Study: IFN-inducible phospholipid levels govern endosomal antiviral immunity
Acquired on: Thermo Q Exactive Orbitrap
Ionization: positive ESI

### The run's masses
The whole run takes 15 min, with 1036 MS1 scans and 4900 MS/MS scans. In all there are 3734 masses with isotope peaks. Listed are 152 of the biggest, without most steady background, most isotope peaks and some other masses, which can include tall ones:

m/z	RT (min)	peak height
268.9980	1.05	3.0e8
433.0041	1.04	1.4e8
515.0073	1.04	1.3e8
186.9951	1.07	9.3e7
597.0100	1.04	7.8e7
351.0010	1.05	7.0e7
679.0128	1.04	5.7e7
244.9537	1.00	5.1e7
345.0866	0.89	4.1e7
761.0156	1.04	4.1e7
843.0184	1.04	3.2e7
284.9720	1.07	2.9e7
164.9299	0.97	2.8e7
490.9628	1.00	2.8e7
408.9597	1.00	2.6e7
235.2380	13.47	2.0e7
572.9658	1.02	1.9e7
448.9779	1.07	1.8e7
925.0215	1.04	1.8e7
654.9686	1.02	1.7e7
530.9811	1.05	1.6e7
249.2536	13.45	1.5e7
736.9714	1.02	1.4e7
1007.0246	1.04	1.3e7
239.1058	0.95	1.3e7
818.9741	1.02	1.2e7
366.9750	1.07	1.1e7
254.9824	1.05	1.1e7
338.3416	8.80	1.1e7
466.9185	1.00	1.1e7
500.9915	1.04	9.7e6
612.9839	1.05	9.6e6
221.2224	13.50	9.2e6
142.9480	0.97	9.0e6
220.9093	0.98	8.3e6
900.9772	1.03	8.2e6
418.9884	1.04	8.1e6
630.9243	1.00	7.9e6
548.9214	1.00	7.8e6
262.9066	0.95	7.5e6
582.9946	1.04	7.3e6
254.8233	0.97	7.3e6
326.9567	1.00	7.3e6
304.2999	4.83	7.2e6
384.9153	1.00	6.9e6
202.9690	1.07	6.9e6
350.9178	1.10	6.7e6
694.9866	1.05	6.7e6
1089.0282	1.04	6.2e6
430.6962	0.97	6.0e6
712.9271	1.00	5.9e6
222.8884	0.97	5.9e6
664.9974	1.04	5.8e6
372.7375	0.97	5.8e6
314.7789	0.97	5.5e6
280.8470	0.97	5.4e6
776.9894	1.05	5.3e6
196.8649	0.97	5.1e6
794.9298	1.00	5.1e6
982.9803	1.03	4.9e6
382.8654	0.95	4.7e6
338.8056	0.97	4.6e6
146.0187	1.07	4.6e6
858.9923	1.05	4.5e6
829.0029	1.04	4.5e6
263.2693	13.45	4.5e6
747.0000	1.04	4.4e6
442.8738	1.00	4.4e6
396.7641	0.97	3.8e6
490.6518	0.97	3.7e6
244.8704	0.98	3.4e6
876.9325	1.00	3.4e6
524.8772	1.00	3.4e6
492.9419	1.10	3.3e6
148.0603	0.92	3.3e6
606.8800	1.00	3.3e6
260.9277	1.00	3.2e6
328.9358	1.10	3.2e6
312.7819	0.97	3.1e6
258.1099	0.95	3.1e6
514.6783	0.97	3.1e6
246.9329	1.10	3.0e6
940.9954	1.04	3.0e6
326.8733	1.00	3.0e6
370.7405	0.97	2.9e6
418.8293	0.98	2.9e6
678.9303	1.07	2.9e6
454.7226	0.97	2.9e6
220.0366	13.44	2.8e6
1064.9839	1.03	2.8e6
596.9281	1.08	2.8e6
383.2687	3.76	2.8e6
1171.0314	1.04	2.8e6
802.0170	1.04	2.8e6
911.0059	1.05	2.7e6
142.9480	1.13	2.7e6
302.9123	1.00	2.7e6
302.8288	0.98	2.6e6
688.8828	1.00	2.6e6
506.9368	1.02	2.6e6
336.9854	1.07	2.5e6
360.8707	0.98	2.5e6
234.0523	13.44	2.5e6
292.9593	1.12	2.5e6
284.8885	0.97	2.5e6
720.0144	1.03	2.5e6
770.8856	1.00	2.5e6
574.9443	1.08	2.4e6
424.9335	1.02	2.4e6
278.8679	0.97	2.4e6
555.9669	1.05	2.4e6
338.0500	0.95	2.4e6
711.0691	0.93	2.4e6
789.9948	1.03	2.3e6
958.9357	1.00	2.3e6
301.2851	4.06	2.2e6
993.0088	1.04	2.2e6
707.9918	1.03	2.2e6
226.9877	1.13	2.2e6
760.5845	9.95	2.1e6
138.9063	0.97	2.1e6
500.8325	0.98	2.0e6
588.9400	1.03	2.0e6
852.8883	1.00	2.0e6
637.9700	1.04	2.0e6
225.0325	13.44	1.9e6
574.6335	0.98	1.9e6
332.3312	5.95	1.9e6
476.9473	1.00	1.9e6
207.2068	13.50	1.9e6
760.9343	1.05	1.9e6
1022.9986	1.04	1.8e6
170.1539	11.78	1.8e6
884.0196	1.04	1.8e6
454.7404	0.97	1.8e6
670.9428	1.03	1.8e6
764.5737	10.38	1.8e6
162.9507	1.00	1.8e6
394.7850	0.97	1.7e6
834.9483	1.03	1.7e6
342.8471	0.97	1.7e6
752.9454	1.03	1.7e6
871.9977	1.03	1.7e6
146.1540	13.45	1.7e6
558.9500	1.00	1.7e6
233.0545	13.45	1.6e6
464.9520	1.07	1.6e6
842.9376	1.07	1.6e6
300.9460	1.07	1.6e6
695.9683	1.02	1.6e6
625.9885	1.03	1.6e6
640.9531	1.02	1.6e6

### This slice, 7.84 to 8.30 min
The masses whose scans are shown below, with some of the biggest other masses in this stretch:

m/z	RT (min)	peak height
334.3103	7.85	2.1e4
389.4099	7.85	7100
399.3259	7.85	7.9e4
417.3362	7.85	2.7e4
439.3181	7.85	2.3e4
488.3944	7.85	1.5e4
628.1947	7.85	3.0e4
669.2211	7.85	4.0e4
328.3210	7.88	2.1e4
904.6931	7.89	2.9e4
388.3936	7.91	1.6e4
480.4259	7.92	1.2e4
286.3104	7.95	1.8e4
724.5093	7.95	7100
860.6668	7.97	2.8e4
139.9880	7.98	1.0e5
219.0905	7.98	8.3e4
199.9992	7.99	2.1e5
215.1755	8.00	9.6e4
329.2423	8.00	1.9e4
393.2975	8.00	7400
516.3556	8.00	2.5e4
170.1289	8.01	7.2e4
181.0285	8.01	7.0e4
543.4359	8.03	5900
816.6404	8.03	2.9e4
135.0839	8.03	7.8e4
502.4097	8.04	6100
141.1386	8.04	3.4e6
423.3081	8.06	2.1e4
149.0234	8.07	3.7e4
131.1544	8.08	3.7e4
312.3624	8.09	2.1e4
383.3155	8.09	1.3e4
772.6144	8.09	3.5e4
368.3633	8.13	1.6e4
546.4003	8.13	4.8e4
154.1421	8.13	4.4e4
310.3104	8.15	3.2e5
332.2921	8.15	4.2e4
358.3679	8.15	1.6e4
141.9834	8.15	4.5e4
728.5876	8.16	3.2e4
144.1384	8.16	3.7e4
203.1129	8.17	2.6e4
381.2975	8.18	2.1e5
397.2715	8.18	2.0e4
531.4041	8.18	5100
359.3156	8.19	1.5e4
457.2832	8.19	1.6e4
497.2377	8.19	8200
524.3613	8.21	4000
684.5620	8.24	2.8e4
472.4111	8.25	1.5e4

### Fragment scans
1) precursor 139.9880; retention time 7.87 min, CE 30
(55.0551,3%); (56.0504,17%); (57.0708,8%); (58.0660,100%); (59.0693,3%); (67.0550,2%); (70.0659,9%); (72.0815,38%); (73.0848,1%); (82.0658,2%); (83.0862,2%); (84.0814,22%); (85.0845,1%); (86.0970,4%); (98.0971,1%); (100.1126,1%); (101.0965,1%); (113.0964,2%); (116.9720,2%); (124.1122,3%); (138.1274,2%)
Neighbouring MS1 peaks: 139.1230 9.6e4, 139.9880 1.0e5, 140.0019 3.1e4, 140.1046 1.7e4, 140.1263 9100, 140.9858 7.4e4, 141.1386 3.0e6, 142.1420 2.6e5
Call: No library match. Formula: undetermined.

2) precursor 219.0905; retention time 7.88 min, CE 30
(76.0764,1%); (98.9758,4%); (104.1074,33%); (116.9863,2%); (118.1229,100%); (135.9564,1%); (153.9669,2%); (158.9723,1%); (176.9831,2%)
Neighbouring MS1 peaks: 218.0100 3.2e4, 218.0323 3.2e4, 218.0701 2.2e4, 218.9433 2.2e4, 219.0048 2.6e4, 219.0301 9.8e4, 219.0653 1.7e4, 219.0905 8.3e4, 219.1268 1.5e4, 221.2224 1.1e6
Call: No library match. Formula: undetermined. Low-mass fragments fit 118.1229 C6H16NO+, 104.1074 C5H14NO+. Possible markers: 104.1074 (choline). The spectrum may be mixed.

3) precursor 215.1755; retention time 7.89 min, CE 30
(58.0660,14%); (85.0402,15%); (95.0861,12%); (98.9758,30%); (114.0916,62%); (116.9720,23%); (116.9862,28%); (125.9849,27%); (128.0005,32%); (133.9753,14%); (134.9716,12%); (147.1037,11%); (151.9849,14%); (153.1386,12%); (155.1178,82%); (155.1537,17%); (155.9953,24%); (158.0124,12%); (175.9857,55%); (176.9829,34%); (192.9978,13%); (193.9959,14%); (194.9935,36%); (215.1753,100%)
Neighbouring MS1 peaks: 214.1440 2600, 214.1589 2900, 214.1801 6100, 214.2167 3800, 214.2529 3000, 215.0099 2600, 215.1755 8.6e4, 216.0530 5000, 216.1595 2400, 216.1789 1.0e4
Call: Tentative composition C11H23N2O2+. The call may need more than this one scan. Much of the strong signal is not assigned to this ion.

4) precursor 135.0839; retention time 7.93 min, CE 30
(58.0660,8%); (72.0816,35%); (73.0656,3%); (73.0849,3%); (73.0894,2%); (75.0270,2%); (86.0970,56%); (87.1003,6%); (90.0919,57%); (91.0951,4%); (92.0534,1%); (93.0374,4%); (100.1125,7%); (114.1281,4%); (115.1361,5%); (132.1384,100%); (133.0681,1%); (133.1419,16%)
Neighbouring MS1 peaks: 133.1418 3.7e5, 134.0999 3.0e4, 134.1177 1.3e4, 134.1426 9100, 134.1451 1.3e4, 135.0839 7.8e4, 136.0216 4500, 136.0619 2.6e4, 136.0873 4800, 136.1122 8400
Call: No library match. Formula: undetermined. Low-mass fragments fit 72.0816 C4H10N+.

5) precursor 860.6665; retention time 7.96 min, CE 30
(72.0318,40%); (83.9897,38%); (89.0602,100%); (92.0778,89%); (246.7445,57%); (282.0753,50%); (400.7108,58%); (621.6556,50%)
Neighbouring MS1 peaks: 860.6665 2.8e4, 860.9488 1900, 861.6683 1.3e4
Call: Tentative composition C44H94NO14+. A better scan would help confirm this. Much of the strong signal is not assigned to this ion.

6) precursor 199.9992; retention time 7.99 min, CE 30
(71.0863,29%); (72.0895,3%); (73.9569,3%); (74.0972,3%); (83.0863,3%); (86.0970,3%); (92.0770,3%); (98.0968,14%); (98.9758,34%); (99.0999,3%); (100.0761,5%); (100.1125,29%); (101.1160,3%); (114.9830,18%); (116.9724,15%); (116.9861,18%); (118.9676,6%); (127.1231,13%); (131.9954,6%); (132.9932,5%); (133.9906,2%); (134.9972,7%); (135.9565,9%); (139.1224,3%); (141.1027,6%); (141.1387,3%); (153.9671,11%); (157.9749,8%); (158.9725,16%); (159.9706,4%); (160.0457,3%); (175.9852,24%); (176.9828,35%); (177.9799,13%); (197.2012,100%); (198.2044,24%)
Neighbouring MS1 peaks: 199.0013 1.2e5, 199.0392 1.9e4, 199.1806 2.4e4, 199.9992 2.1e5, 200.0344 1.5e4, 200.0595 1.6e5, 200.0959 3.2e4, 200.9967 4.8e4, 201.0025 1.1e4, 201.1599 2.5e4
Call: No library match. Formula: undetermined. The spectrum may be mixed.

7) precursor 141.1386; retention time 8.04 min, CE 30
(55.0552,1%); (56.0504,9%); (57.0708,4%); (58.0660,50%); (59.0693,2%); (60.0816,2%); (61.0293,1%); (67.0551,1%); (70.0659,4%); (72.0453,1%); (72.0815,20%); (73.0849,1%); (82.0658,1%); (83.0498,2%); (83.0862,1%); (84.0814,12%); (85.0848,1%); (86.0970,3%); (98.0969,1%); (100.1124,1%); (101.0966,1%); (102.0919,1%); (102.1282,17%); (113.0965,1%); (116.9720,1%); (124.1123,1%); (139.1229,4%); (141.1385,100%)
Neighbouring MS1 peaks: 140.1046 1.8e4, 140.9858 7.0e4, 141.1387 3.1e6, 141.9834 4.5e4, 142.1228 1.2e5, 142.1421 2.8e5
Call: C8H17N2+; most likely C8H16N2 as [M+H]+. No structure assigned.
Peak formulas, by exact mass: 141.1385: precursor; 102.1282: C6H16N+; 86.0970: C5H12N+; 84.0814: C5H10N+; 72.0815: C4H10N+; 70.0659: C4H8N+; 60.0816: C3H10N+; 58.0660: C3H8N+; 57.0708: C4H9+; 56.0504: C3H6N+

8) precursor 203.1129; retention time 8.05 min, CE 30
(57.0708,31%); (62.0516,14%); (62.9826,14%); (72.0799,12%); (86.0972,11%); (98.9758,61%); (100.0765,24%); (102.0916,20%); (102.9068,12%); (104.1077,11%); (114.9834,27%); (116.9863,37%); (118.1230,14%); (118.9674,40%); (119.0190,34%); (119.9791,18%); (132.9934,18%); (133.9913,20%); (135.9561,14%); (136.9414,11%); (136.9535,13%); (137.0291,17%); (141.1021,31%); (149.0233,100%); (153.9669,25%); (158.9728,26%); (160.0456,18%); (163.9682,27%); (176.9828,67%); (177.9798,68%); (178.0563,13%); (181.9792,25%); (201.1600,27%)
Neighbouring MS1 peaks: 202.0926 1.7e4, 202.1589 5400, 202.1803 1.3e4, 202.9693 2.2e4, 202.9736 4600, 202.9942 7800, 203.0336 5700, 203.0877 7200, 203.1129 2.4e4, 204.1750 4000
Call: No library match. Formula: undetermined. Low-mass fragments fit 104.1077 C5H14NO+, 102.0916 C5H12NO+, 100.0765 C5H10NO+. The spectrum may be mixed.

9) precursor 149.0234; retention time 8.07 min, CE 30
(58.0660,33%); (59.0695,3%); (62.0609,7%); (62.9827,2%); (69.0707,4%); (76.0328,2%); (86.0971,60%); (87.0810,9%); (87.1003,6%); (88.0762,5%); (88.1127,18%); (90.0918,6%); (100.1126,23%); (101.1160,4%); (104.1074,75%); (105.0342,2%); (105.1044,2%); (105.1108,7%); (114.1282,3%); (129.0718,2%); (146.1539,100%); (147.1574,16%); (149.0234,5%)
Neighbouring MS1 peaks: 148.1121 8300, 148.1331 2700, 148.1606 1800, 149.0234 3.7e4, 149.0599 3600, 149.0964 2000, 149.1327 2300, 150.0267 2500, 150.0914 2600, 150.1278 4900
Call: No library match. Formula: undetermined.

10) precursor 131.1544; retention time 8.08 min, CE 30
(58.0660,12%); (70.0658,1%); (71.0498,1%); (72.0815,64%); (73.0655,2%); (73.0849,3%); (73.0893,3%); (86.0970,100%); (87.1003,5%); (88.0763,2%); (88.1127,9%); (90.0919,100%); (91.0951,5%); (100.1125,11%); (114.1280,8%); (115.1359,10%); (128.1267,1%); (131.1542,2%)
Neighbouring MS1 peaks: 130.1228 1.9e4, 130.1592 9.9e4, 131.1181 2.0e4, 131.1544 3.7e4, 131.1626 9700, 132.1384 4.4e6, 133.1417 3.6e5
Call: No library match. Formula: undetermined. Losses from the precursor: CH5N to 100.1125, C2H7N to 86.0970, C3H9N to 72.0815. Low-mass fragments fit 114.1280 C7H16N+, 100.1125 C6H14N+, 88.1127 C5H14N+, 86.0970 C5H12N+, 72.0815 C4H10N+. Possible markers: 86.0970 (leucine or isoleucine immonium).

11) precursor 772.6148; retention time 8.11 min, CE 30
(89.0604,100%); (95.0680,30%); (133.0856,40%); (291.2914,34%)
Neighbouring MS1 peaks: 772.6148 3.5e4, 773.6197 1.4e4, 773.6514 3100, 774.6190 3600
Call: Tentative composition C40H86NO12+.
Peak formulas, by exact mass: 133.0856: C6H13O3+; 89.0604: C4H9O2+

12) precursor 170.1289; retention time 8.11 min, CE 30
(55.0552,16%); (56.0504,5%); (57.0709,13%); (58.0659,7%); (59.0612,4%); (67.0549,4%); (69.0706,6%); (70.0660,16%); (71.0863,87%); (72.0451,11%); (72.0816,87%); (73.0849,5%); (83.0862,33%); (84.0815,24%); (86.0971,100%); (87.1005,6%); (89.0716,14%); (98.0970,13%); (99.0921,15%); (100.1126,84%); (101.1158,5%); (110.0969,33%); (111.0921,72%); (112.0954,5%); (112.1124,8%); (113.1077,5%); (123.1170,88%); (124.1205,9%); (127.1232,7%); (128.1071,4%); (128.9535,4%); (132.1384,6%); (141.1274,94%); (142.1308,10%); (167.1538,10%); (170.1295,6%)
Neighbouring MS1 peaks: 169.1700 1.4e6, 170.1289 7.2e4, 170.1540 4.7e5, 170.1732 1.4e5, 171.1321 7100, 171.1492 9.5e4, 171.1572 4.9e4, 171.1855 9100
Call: Tentative composition C8H16N3O+. The spectrum may be mixed.
Peak formulas, by exact mass: 170.1295: precursor; 127.1232: C7H15N2+; 113.1077: C6H13N2+; 112.1124: C7H14N+; 111.0921: C6H11N2+; 110.0969: C7H12N+; 100.1126: C6H14N+; 99.0921: C5H11N2+; 98.0970: C6H12N+; 89.0716: C3H9N2O+; 86.0971: C5H12N+; 84.0815: C5H10N+; 83.0862: C6H11+; 72.0816: C4H10N+; 72.0451: C3H6NO+; 71.0863: C5H11+; 70.0660: C4H8N+; 69.0706: C5H9+; 58.0659: C3H8N+; 57.0709: C4H9+; 56.0504: C3H6N+; 55.0552: C4H7+

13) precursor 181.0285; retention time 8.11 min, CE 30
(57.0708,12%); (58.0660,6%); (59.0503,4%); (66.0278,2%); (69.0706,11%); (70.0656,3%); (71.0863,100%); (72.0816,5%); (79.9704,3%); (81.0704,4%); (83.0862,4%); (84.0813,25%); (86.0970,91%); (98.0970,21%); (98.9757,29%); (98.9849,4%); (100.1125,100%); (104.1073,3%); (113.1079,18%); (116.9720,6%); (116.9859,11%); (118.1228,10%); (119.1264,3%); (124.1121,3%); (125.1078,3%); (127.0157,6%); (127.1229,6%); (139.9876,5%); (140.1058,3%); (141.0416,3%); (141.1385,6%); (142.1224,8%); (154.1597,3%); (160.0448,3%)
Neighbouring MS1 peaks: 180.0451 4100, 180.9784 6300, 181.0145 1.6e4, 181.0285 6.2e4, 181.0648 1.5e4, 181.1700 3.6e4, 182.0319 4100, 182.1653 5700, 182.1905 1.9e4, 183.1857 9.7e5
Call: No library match. Formula: undetermined. Low-mass fragments fit 69.0706 C5H9+. The spectrum may be mixed.

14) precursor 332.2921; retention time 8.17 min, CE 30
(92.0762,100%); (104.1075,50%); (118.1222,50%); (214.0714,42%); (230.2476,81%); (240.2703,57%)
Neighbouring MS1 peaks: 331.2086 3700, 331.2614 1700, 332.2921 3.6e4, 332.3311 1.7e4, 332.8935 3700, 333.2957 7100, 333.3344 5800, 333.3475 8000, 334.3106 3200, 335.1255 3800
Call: Ion formula C20H39NNaO+; adduct and structure open. This ion alone may not settle the call.

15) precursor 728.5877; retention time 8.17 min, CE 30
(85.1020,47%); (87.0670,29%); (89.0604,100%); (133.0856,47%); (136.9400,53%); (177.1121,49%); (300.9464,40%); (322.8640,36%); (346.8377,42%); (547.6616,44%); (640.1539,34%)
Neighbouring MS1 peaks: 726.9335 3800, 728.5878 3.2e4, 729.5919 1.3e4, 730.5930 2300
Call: [M+NH4]+ of C38H78O11; a weak lead is CCCCCCCCCCCCCCCCCCOCCOCCOCCOCCOCCOCCOCCOCCOCCOCCO or something close to it.

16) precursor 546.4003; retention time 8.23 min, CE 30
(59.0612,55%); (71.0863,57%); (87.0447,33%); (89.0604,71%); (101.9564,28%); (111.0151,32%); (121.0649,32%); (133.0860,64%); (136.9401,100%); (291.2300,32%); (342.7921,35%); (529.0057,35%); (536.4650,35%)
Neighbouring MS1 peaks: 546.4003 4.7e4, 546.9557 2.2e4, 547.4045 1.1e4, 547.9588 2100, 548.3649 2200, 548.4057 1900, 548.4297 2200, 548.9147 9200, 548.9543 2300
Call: Tentative composition C29H56NO8+. The call may need more than this one scan.

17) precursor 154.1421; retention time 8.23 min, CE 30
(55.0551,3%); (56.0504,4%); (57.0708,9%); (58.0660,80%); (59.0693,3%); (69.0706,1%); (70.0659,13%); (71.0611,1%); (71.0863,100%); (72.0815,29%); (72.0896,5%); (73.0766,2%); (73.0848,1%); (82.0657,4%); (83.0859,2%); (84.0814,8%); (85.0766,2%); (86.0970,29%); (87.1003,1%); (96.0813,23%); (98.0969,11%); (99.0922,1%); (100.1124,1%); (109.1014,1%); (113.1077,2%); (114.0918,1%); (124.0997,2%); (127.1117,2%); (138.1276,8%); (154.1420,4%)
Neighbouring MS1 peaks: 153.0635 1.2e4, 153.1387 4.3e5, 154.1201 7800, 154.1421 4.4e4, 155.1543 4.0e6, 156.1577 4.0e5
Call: Ion formula C9H17N2+; adduct and structure open. What was isolated is the M+1 isotope of that ion.

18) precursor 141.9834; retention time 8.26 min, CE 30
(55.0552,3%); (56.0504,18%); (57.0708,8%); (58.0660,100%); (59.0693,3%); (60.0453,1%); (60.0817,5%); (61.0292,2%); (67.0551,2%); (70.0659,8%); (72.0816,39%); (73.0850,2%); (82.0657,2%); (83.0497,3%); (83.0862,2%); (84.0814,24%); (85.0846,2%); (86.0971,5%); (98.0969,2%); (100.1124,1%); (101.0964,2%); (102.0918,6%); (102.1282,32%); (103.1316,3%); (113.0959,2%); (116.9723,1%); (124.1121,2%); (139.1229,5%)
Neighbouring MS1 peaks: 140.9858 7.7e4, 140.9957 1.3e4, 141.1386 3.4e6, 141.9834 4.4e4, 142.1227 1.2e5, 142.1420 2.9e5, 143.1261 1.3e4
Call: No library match. Formula: undetermined. The spectrum may be mixed.

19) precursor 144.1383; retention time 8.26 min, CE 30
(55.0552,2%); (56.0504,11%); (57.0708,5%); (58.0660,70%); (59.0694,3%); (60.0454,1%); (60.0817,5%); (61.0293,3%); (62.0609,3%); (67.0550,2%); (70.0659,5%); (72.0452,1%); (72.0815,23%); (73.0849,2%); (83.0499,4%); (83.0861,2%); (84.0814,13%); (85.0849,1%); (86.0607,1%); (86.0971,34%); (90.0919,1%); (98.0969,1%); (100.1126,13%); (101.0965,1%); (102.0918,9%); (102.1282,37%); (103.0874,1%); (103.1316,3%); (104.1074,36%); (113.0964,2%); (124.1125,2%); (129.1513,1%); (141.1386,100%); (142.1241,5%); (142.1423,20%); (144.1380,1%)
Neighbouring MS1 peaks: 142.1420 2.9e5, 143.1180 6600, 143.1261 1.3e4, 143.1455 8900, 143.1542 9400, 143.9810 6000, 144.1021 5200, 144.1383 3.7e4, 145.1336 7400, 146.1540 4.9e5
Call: C8H18NO+; most likely C8H17NO as [M+H]+. No structure assigned.
Peak formulas, by exact mass: 144.1380: precursor; 104.1074: C5H14NO+; 102.1282: C6H16N+; 102.0918: C5H12NO+; 100.1126: C6H14N+; 86.0971: C5H12N+; 84.0814: C5H10N+; 72.0815: C4H10N+; 70.0659: C4H8N+; 60.0817: C3H10N+; 58.0660: C3H8N+; 57.0708: C4H9+; 56.0504: C3H6N+

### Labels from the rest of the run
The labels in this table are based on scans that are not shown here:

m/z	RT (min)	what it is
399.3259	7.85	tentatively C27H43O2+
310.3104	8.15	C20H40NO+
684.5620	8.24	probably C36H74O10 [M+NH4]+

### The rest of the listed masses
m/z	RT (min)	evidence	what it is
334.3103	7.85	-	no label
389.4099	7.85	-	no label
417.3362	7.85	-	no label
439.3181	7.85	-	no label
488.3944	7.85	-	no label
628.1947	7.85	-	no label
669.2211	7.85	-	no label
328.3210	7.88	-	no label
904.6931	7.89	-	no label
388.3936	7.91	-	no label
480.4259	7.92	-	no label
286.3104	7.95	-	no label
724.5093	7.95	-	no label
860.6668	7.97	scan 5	tentatively C44H94NO14+ (the spectrum may be mixed)
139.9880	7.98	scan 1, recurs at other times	no label (perhaps background, or a peak's tail)
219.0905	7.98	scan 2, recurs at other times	no label (perhaps background, or a peak's tail)
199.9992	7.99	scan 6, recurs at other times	no label (perhaps background, or a peak's tail)
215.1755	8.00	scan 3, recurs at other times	tentatively C11H23N2O2+ (the spectrum may be mixed) (perhaps background, or a peak's tail)
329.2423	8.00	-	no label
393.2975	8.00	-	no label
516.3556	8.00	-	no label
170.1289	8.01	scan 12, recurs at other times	tentatively C8H16N3O+ (the spectrum may be mixed) (perhaps background, or a peak's tail)
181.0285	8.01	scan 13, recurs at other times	no label (perhaps background, or a peak's tail)
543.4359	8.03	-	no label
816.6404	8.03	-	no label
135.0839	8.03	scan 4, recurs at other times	no label (perhaps background, or a peak's tail)
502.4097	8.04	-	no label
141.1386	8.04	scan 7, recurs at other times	probably C8H16N2 [M+H]+ (perhaps background, or a peak's tail)
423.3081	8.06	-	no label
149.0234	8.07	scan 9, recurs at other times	no label (perhaps background, or a peak's tail)
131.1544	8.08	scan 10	no label
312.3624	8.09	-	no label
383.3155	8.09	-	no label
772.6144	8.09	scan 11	tentatively C40H86NO12+
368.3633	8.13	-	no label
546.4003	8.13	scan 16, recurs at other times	tentatively C29H56NO8+ (perhaps background, or a peak's tail)
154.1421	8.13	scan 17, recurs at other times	perhaps an isotope peak of C9H17N2+ (perhaps background, or a peak's tail)
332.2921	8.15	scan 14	probably C20H39NNaO+
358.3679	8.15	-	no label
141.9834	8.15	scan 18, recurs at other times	no label (perhaps background, or a peak's tail)
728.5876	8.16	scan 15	tentatively CCCCCCCCCCCCCCCCCCOCCOCCOCCOCCOCCOCCOCCOCCOCCOCCO or an isomer, C38H78O11 [M+NH4]+, usually a lab contaminant
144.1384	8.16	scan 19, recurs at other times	probably C8H17NO [M+H]+ (perhaps background, or a peak's tail)
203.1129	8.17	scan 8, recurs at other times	no label (perhaps background, or a peak's tail)
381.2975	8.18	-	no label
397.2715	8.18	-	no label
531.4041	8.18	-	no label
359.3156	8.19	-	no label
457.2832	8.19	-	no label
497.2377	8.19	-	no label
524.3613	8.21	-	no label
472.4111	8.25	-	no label